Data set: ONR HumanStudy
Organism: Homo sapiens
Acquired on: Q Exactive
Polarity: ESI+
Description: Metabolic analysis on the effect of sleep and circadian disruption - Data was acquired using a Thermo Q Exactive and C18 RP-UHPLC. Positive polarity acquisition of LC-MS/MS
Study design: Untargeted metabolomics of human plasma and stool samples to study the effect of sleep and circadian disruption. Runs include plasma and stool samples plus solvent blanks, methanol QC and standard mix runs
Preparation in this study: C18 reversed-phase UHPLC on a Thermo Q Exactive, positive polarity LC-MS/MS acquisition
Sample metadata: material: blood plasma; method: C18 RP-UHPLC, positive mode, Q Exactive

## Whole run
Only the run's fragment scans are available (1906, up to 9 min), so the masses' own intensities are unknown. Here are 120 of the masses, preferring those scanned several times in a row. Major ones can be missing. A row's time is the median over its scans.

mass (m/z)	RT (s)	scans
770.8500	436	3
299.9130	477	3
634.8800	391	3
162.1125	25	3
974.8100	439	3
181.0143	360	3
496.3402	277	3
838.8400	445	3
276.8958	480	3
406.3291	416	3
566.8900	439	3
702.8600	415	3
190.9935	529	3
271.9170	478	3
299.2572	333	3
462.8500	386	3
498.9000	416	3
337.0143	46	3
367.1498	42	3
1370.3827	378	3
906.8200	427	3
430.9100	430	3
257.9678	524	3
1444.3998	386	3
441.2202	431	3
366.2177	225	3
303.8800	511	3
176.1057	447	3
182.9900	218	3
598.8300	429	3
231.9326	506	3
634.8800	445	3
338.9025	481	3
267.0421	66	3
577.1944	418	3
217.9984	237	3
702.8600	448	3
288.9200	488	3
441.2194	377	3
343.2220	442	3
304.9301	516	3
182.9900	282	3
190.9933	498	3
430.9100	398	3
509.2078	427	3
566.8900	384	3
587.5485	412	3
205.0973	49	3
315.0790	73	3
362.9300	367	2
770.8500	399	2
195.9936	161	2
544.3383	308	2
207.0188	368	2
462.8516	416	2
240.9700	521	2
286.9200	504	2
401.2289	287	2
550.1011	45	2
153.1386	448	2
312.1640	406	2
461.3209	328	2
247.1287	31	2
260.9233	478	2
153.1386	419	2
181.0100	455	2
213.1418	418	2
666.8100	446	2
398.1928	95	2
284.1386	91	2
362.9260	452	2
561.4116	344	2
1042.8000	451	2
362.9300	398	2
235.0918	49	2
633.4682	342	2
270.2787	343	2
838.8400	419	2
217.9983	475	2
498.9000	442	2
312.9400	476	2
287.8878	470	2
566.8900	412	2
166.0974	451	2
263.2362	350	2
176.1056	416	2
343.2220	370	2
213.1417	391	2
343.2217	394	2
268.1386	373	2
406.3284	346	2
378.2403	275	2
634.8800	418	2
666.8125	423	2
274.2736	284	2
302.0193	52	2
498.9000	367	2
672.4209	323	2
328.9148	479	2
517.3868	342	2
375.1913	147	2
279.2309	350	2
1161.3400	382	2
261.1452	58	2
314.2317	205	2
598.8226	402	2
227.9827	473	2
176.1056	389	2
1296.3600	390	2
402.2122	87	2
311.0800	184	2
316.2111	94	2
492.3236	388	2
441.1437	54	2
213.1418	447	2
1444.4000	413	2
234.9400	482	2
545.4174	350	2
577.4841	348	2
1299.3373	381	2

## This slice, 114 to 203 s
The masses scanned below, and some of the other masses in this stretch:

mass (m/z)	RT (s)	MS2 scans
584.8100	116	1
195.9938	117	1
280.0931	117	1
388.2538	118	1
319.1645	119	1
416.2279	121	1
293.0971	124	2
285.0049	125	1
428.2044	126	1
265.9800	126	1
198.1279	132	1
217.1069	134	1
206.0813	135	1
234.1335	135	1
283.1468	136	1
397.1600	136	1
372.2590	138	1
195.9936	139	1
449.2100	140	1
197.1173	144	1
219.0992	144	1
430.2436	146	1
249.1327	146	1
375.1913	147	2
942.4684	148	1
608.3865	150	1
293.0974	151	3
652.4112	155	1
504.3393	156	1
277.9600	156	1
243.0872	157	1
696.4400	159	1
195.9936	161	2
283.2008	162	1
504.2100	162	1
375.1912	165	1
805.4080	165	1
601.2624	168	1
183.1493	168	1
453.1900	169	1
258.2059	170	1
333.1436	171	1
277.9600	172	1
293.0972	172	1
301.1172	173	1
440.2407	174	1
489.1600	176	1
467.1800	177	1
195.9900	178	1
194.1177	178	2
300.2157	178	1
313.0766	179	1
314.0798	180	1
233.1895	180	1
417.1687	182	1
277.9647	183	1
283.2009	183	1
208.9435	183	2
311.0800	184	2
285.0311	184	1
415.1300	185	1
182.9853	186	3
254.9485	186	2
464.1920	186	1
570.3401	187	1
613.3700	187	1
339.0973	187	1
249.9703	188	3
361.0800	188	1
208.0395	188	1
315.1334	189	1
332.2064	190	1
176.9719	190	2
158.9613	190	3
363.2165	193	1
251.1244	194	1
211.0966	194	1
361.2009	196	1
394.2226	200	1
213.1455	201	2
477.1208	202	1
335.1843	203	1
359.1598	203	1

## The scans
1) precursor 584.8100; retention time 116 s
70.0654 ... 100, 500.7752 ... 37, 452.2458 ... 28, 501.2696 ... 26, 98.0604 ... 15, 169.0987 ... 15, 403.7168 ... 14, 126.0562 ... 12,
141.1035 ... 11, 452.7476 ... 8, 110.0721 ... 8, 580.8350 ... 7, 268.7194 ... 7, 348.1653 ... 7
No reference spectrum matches. No confident formula. Fragments with one fitting formula: 98.0604 C5H8NO+, 70.0654 C4H8N+.

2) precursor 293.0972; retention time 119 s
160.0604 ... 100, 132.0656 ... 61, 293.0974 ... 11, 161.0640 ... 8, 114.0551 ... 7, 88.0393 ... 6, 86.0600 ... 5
C10H16N2O8, seen as [M+H]+. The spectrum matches EDTA, O=C(O)CN(CCN(CC(=O)O)CC(=O)O)CC(=O)O (MSI level 2). No standard was run, so an isomer is possible. Belongs to Organic acids and derivatives > Carboxylic acids and derivatives.
Annotated peaks:
m/z 293.0974 C10H17N2O8+ (precursor)
m/z 160.0604 C6H10NO4+
m/z 132.0656 C5H10NO3+
m/z 114.0551 C5H8NO2+
m/z 88.0393 C3H6NO2+
m/z 86.0600 C4H8NO+

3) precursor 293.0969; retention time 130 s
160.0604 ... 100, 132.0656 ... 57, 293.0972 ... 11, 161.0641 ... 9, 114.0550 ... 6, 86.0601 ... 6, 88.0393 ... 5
[M+H]+ of EDTA (C10H16N2O8); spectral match. O=C(O)CN(CCN(CC(=O)O)CC(=O)O)CC(=O)O. Compound class: Carboxylic acids and derivatives.
Annotated peaks:
m/z 293.0972 C10H17N2O8+ (precursor)
m/z 160.0604 C6H10NO4+
m/z 132.0656 C5H10NO3+
m/z 114.0550 C5H8NO2+
m/z 88.0393 C3H6NO2+
m/z 86.0601 C4H8NO+

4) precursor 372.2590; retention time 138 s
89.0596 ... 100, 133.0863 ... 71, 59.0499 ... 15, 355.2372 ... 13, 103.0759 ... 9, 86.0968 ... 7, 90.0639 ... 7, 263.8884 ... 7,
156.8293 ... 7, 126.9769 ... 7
C16H38NO8+; most likely C16H34O8 as [M+NH4]+. No structure assigned. Class: Organooxygen compounds.
Annotated peaks:
m/z 133.0863 C6H13O3+
m/z 103.0759 C5H11O2+
m/z 89.0596 C4H9O2+
m/z 59.0499 C3H7O+
Candidates for C16H34O8 [M+NH4]+, with the chance of each:
COCCOCCOCCOCCOCCOCCOCCOC: 0.08
CC(O)COC(C)COCCOCCOCCOCCOCCO (in silico): 0.06
OCCCOCCOCCOCCOCCOCCOCCCO: 0.04
something else: 0.82

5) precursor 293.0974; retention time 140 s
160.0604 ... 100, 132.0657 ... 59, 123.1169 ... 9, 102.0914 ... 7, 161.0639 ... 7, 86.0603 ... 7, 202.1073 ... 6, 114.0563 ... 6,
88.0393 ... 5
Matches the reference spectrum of EDTA. Formula C10H16N2O8, ion [M+H]+, structure O=C(O)CN(CCN(CC(=O)O)CC(=O)O)CC(=O)O. (Organic acids and derivatives > Carboxylic acids and derivatives).
Annotated peaks:
m/z 160.0604 C6H10NO4+
m/z 132.0657 C5H10NO3+
m/z 88.0393 C3H6NO2+
m/z 86.0603 C4H8NO+

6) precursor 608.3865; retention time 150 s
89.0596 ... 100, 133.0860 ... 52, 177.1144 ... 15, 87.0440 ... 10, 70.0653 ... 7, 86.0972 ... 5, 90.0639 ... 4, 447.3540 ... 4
The ion is C26H58NO14+. Class: Organooxygen compounds.
Annotated peaks:
m/z 177.1144 C11H15NO+•
m/z 133.0860 C6H13O3+
m/z 89.0596 C4H9O2+
m/z 87.0440 C4H7O2+

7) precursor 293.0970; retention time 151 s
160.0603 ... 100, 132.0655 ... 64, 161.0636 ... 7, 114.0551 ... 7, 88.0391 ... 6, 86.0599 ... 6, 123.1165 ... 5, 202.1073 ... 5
Level 2: EDTA | C10H16N2O8 | [M+H]+ | O=C(O)CN(CCN(CC(=O)O)CC(=O)O)CC(=O)O. Belongs to Organic acids and derivatives > Carboxylic acids and derivatives.
Annotated peaks:
m/z 160.0603 C6H10NO4+
m/z 132.0655 C5H10NO3+
m/z 114.0551 C5H8NO2+
m/z 88.0391 C3H6NO2+
m/z 86.0599 C4H8NO+

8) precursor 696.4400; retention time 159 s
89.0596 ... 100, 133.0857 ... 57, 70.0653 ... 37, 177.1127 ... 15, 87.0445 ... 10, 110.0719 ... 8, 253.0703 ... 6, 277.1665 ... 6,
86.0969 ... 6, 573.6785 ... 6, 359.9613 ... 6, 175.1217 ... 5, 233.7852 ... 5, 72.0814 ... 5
The ion is C30H66NO16+. Class: Organooxygen compounds.
Annotated peaks:
m/z 253.0703 C12H13O6+
m/z 177.1127 C8H17O4+
m/z 133.0857 C6H13O3+
m/z 89.0596 C4H9O2+
m/z 87.0445 C4H7O2+

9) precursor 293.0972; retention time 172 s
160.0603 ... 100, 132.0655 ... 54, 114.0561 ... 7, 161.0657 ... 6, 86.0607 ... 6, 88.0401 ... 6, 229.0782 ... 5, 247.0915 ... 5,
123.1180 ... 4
[M+H]+, C10H16N2O8, O=C(O)CN(CCN(CC(=O)O)CC(=O)O)CC(=O)O, EDTA [level 2] Regioisomers cannot be ruled out by MS2. Belongs to Carboxylic acids and derivatives.
Annotated peaks:
m/z 247.0915 C9H15N2O6+ (loss of CH2O2)
m/z 160.0603 C6H10NO4+
m/z 132.0655 C5H10NO3+
m/z 88.0401 C3H6NO2+
m/z 86.0607 C4H8NO+

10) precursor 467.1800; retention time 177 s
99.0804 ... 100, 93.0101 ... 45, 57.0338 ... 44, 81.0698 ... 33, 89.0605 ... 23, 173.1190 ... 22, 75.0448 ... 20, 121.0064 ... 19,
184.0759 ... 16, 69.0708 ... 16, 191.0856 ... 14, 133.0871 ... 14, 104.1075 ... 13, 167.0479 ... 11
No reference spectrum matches. No confident formula. Fragments with one fitting formula: 104.1075 C5H14NO+, 89.0605 C4H9O2+, 81.0698 C6H9+, 75.0448 C3H7O2+, 69.0708 C5H9+, 57.0338 C3H5O+.

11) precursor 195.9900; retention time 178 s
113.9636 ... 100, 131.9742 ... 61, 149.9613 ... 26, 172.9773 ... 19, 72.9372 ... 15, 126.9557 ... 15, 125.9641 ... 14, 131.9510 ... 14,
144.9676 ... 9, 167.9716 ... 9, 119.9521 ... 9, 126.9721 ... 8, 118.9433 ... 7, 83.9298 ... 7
Reads as inorganic or metal-containing ion.

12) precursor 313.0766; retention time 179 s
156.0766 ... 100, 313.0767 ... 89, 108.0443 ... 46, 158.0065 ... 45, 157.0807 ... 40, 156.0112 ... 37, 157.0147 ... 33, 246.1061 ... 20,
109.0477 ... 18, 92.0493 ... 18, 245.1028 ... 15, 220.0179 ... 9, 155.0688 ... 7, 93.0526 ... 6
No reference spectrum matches. No confident formula. Fragments with one fitting formula: 92.0493 C6H6N+.

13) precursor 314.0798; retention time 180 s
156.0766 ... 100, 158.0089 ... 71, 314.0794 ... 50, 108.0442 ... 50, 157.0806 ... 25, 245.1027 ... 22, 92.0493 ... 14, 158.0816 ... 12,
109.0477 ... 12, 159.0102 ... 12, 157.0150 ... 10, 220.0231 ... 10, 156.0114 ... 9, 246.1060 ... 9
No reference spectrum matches. Formula candidates: C12H16N3O5S+, score 0.44. Fragments with one fitting formula: 92.0493 C6H6N+.

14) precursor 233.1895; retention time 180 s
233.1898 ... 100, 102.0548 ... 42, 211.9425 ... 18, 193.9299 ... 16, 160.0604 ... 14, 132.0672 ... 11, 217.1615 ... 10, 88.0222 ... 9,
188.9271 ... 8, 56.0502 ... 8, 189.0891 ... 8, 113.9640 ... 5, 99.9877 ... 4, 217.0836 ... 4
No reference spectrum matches. No confident formula.

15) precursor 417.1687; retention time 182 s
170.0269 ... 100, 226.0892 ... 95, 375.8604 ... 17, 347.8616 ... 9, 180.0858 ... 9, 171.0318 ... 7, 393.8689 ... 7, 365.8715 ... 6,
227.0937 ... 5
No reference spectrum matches. Formula candidates: C18H29N2O7S+, score 0.14.

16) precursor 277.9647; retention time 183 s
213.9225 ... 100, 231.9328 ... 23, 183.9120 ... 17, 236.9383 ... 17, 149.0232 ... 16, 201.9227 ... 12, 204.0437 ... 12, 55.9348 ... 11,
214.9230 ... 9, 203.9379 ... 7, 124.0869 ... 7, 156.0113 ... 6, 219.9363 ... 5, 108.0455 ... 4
Reads as inorganic or metal-containing ion.

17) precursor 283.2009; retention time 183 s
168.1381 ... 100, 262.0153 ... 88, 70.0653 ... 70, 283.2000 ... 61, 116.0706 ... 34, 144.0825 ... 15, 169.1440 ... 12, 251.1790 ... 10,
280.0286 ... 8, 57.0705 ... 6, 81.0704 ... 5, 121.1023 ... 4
Ion formula probably C15H27N2O3+. A better scan would help confirm this.
Annotated peaks:
m/z 283.2000 C15H27N2O3+ (precursor)
m/z 168.1381 C10H18NO+
m/z 116.0706 C5H10NO2+
m/z 81.0704 C6H9+
m/z 70.0653 C4H8N+
m/z 57.0705 C4H9+

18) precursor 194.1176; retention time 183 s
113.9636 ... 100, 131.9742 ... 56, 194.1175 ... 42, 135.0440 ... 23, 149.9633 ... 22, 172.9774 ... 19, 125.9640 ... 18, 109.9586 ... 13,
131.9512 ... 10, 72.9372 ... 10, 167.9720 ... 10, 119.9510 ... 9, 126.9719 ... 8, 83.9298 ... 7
Ion formula probably C11H16NO2+. Some main peaks are unassigned, so the spectrum may be mixed.

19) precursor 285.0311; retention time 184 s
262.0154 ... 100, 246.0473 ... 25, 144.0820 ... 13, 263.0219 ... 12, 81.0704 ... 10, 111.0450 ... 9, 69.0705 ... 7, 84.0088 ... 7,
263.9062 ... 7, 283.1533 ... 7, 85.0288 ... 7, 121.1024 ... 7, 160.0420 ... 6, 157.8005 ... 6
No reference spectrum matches. No confident formula. Fragments with one fitting formula: 85.0288 C4H5O2+, 84.0088 C3H2NO2+, 81.0704 C6H9+, 69.0705 C5H9+.

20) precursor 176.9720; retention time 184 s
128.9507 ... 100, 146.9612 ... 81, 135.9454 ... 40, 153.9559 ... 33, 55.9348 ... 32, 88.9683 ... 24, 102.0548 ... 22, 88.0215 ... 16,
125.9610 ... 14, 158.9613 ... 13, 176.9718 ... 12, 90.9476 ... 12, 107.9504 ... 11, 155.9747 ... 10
Reads as inorganic or metal-containing ion.

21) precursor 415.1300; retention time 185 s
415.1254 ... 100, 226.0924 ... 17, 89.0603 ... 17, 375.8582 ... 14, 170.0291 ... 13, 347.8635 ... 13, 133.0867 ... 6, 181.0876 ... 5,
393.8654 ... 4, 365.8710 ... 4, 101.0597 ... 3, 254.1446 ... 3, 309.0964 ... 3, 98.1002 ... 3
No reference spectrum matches. No confident formula. Fragments with one fitting formula: 133.0867 C6H13O3+, 89.0603 C4H9O2+.

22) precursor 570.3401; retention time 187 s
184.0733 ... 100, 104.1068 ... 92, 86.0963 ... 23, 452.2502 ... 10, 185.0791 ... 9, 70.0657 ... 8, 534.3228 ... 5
Tentatively the lipid LPC 18:1;O3 (C26H52NO10P, [M+H]+).
Annotated peaks:
m/z 184.0733 C5H15NO4P+
m/z 104.1068 C5H14NO+
m/z 86.0963 C5H12N+
m/z 70.0657 C4H8N+

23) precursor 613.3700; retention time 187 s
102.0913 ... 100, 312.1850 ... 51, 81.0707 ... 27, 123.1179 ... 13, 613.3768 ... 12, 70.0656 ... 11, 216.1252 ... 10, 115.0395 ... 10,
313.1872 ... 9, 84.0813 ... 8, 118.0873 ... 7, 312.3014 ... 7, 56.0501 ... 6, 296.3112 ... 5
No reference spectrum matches. No confident formula. Fragments with one fitting formula: 115.0395 C5H7O3+, 84.0813 C5H10N+, 81.0707 C6H9+, 70.0656 C4H8N+, 56.0501 C3H6N+.

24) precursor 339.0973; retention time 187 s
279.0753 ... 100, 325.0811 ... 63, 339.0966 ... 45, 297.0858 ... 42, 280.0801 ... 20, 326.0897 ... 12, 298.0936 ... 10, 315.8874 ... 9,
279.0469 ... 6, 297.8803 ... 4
C18H15N2O5+; most likely C18H14N2O5 as [M+H]+. No structure assigned.
Annotated peaks:
m/z 339.0966 C18H15N2O5+ (precursor)
m/z 326.0897 C17H14N2O5+•
m/z 325.0811 C17H13N2O5+ (loss of CH2)
m/z 298.0936 C16H14N2O4+•
m/z 297.0858 C16H13N2O4+ (loss of C2H2O)
m/z 279.0753 C16H11N2O3+ (loss of C2H4O2)

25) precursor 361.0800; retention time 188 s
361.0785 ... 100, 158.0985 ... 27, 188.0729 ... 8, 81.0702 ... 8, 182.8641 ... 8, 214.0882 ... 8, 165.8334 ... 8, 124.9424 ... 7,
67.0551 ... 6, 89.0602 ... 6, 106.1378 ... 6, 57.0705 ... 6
Comes out with scan 24, and the two masses fit one molecule, C18H14N2O5, as [M+H]+ there and [M+Na]+ here. So this ion is probably C18H14N2NaO5+.

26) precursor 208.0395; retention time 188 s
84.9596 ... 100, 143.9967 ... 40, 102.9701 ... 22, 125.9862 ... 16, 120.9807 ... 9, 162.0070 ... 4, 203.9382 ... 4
Reads as calcium adduct ion (CaC7H10N3O2+).

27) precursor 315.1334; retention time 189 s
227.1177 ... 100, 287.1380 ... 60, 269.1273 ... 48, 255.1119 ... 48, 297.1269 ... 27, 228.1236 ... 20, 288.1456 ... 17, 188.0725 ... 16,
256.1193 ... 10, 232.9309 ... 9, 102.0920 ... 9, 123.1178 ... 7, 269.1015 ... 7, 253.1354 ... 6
C17H19N2O4+; most likely C17H18N2O4 as [M+H]+. No structure assigned.
Annotated peaks:
m/z 287.1380 C16H19N2O3+ (loss of CO)
m/z 269.1273 C16H17N2O2+ (loss of CH2O2)
m/z 255.1119 C15H15N2O2+ (loss of C2H4O2)
m/z 227.1177 C14H15N2O+ (loss of C3H4O3)
m/z 123.1178 C9H15+
m/z 102.0920 C5H12NO+
Candidates for C17H18N2O4 [M+H]+, with the chance of each:
C=CC1=C(C)C(=O)NC1=Cc1[nH]c(C=O)c(CCC(=O)O)c1C: 0.20
C=CC1=C(C)C(=Cc2[nH]c(C=O)c(CCC(=O)O)c2C)NC1=O: 0.09
something else: 0.71

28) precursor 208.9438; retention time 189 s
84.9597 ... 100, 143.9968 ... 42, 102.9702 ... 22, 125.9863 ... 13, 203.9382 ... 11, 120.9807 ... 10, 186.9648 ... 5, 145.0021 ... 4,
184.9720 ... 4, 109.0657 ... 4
Reads as inorganic or metal-containing ion.

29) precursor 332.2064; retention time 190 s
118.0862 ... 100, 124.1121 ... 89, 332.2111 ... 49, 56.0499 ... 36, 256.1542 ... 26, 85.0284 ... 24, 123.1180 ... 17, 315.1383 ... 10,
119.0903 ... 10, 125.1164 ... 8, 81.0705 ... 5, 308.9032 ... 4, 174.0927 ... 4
C16H30NO6+; most likely C16H29NO6 as [M+H]+. No structure assigned.
Annotated peaks:
m/z 256.1542 C13H22NO4+ (loss of C3H8O2)
m/z 124.1121 C8H14N+
m/z 118.0862 C5H12NO2+
m/z 85.0284 C4H5O2+
m/z 81.0705 C6H9+
m/z 56.0499 C3H6N+

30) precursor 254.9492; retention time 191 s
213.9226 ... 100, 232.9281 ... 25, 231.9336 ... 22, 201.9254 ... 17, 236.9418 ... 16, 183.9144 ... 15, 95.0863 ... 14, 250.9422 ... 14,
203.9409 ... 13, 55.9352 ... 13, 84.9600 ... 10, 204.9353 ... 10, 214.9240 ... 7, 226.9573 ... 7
Reads as inorganic or metal-containing ion.

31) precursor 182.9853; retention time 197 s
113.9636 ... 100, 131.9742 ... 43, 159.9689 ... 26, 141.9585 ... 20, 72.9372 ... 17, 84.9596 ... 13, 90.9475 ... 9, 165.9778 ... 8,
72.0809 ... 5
Reads as inorganic or metal-containing ion.

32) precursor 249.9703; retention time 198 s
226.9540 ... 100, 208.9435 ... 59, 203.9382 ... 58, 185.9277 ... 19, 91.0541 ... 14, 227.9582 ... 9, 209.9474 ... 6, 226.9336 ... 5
Reads as inorganic or metal-containing ion.

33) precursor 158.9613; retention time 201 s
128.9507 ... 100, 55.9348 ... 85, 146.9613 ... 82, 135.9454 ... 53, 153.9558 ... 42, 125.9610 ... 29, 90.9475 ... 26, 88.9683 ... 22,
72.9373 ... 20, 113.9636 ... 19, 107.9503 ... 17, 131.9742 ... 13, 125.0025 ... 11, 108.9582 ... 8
Reads as salt cluster ion.

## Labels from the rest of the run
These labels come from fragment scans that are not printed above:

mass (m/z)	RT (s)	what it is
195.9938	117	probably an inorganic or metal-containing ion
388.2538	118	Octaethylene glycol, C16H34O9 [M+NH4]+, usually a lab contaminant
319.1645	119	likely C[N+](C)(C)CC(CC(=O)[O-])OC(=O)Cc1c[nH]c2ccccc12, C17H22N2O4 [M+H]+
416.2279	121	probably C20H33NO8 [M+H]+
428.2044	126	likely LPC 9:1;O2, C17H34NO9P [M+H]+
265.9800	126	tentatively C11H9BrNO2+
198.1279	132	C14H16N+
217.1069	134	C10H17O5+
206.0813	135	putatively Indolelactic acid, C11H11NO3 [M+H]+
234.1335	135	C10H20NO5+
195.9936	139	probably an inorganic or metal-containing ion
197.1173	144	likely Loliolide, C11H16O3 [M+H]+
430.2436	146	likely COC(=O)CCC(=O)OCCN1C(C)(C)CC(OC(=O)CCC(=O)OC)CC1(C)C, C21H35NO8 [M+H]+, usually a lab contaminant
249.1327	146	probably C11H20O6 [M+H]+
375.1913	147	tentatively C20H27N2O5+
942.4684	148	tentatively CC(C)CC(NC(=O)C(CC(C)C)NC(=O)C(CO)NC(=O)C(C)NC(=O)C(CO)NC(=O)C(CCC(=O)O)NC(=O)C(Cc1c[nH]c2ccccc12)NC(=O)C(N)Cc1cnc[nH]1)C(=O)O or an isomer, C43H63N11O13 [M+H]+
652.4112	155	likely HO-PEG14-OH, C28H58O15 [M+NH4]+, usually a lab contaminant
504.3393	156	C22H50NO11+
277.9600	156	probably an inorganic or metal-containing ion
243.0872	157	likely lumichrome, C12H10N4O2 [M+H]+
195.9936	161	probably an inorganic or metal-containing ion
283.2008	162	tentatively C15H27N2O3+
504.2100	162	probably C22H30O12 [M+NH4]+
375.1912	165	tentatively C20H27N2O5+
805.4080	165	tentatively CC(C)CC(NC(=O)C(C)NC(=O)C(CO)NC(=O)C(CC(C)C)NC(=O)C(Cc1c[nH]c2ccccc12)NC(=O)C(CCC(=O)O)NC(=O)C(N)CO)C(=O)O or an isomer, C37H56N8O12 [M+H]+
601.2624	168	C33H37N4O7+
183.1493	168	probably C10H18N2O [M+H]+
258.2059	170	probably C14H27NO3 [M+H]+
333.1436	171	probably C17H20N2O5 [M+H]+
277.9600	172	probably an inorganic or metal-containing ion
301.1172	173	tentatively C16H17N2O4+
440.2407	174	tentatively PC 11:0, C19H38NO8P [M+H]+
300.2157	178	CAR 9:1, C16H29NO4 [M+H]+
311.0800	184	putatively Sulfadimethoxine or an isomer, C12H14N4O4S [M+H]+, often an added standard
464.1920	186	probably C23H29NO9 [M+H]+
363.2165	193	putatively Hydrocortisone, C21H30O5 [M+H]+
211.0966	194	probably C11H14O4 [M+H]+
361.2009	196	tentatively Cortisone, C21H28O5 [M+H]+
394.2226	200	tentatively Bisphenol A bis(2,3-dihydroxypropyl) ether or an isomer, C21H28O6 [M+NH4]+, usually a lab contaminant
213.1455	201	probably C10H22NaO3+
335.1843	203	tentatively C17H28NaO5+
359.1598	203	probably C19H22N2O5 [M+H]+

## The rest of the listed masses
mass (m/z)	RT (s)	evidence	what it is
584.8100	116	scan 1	unknown
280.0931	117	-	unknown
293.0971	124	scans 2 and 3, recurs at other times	putatively EDTA, C10H16N2O8 [M+H]+, usually a lab contaminant (perhaps background, or a peak's tail)
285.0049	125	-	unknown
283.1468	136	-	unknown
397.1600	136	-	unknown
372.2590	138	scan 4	probably C16H34O8 [M+NH4]+
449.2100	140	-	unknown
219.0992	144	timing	probably [M+Na]+ of the molecule that gives 197.1173 (likely Loliolide)
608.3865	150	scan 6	C26H58NO14+, in a PEG-type series, so probably a contaminant
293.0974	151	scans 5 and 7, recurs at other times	putatively EDTA, C10H16N2O8 [M+H]+, usually a lab contaminant (perhaps background, or a peak's tail)
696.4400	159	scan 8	C30H66NO16+, in a PEG-type series, so probably a contaminant
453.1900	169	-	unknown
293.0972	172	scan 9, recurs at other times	putatively EDTA, C10H16N2O8 [M+H]+, usually a lab contaminant (perhaps background, or a peak's tail)
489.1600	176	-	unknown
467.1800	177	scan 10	unknown
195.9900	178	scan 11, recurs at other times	probably an inorganic or metal-containing ion (perhaps background, or a peak's tail)
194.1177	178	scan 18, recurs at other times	tentatively C11H16NO2+ (the spectrum may be mixed) (perhaps background, or a peak's tail)
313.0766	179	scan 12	unknown
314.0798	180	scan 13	unknown
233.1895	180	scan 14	unknown
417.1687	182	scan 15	unknown
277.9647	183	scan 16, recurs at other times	probably an inorganic or metal-containing ion (perhaps background, or a peak's tail)
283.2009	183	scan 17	tentatively C15H27N2O3+
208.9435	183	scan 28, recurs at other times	probably an inorganic or metal-containing ion (perhaps background, or a peak's tail)
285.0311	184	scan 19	unknown
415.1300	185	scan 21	unknown
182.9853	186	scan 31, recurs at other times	probably an inorganic or metal-containing ion (perhaps background, or a peak's tail)
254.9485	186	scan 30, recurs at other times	probably an inorganic or metal-containing ion (perhaps background, or a peak's tail)
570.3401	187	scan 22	tentatively LPC 18:1;O3, C26H52NO10P [M+H]+
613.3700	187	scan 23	unknown
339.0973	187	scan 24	probably C18H14N2O5 [M+H]+
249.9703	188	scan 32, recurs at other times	probably an inorganic or metal-containing ion (perhaps background, or a peak's tail)
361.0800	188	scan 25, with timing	probably [M+Na]+ of the molecule that gives 339.0973 (C18H14N2O5)
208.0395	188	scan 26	probably a calcium adduct ion
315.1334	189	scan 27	probably C17H18N2O4 [M+H]+
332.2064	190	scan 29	probably C16H29NO6 [M+H]+
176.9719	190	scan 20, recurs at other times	probably an inorganic or metal-containing ion (perhaps background, or a peak's tail)
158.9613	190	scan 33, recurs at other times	probably a salt cluster ion (perhaps background, or a peak's tail)
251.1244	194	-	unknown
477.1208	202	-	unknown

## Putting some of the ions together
- At 144 s, 2 masses probably come from one molecule, likely Loliolide (C11H16O3): 197.1173 [M+H]+ and 219.0992 [M+Na]+.
- At 187 s, 2 masses probably come from one molecule, C18H14N2O5: 339.0973 [M+H]+ and 361.0800 [M+Na]+.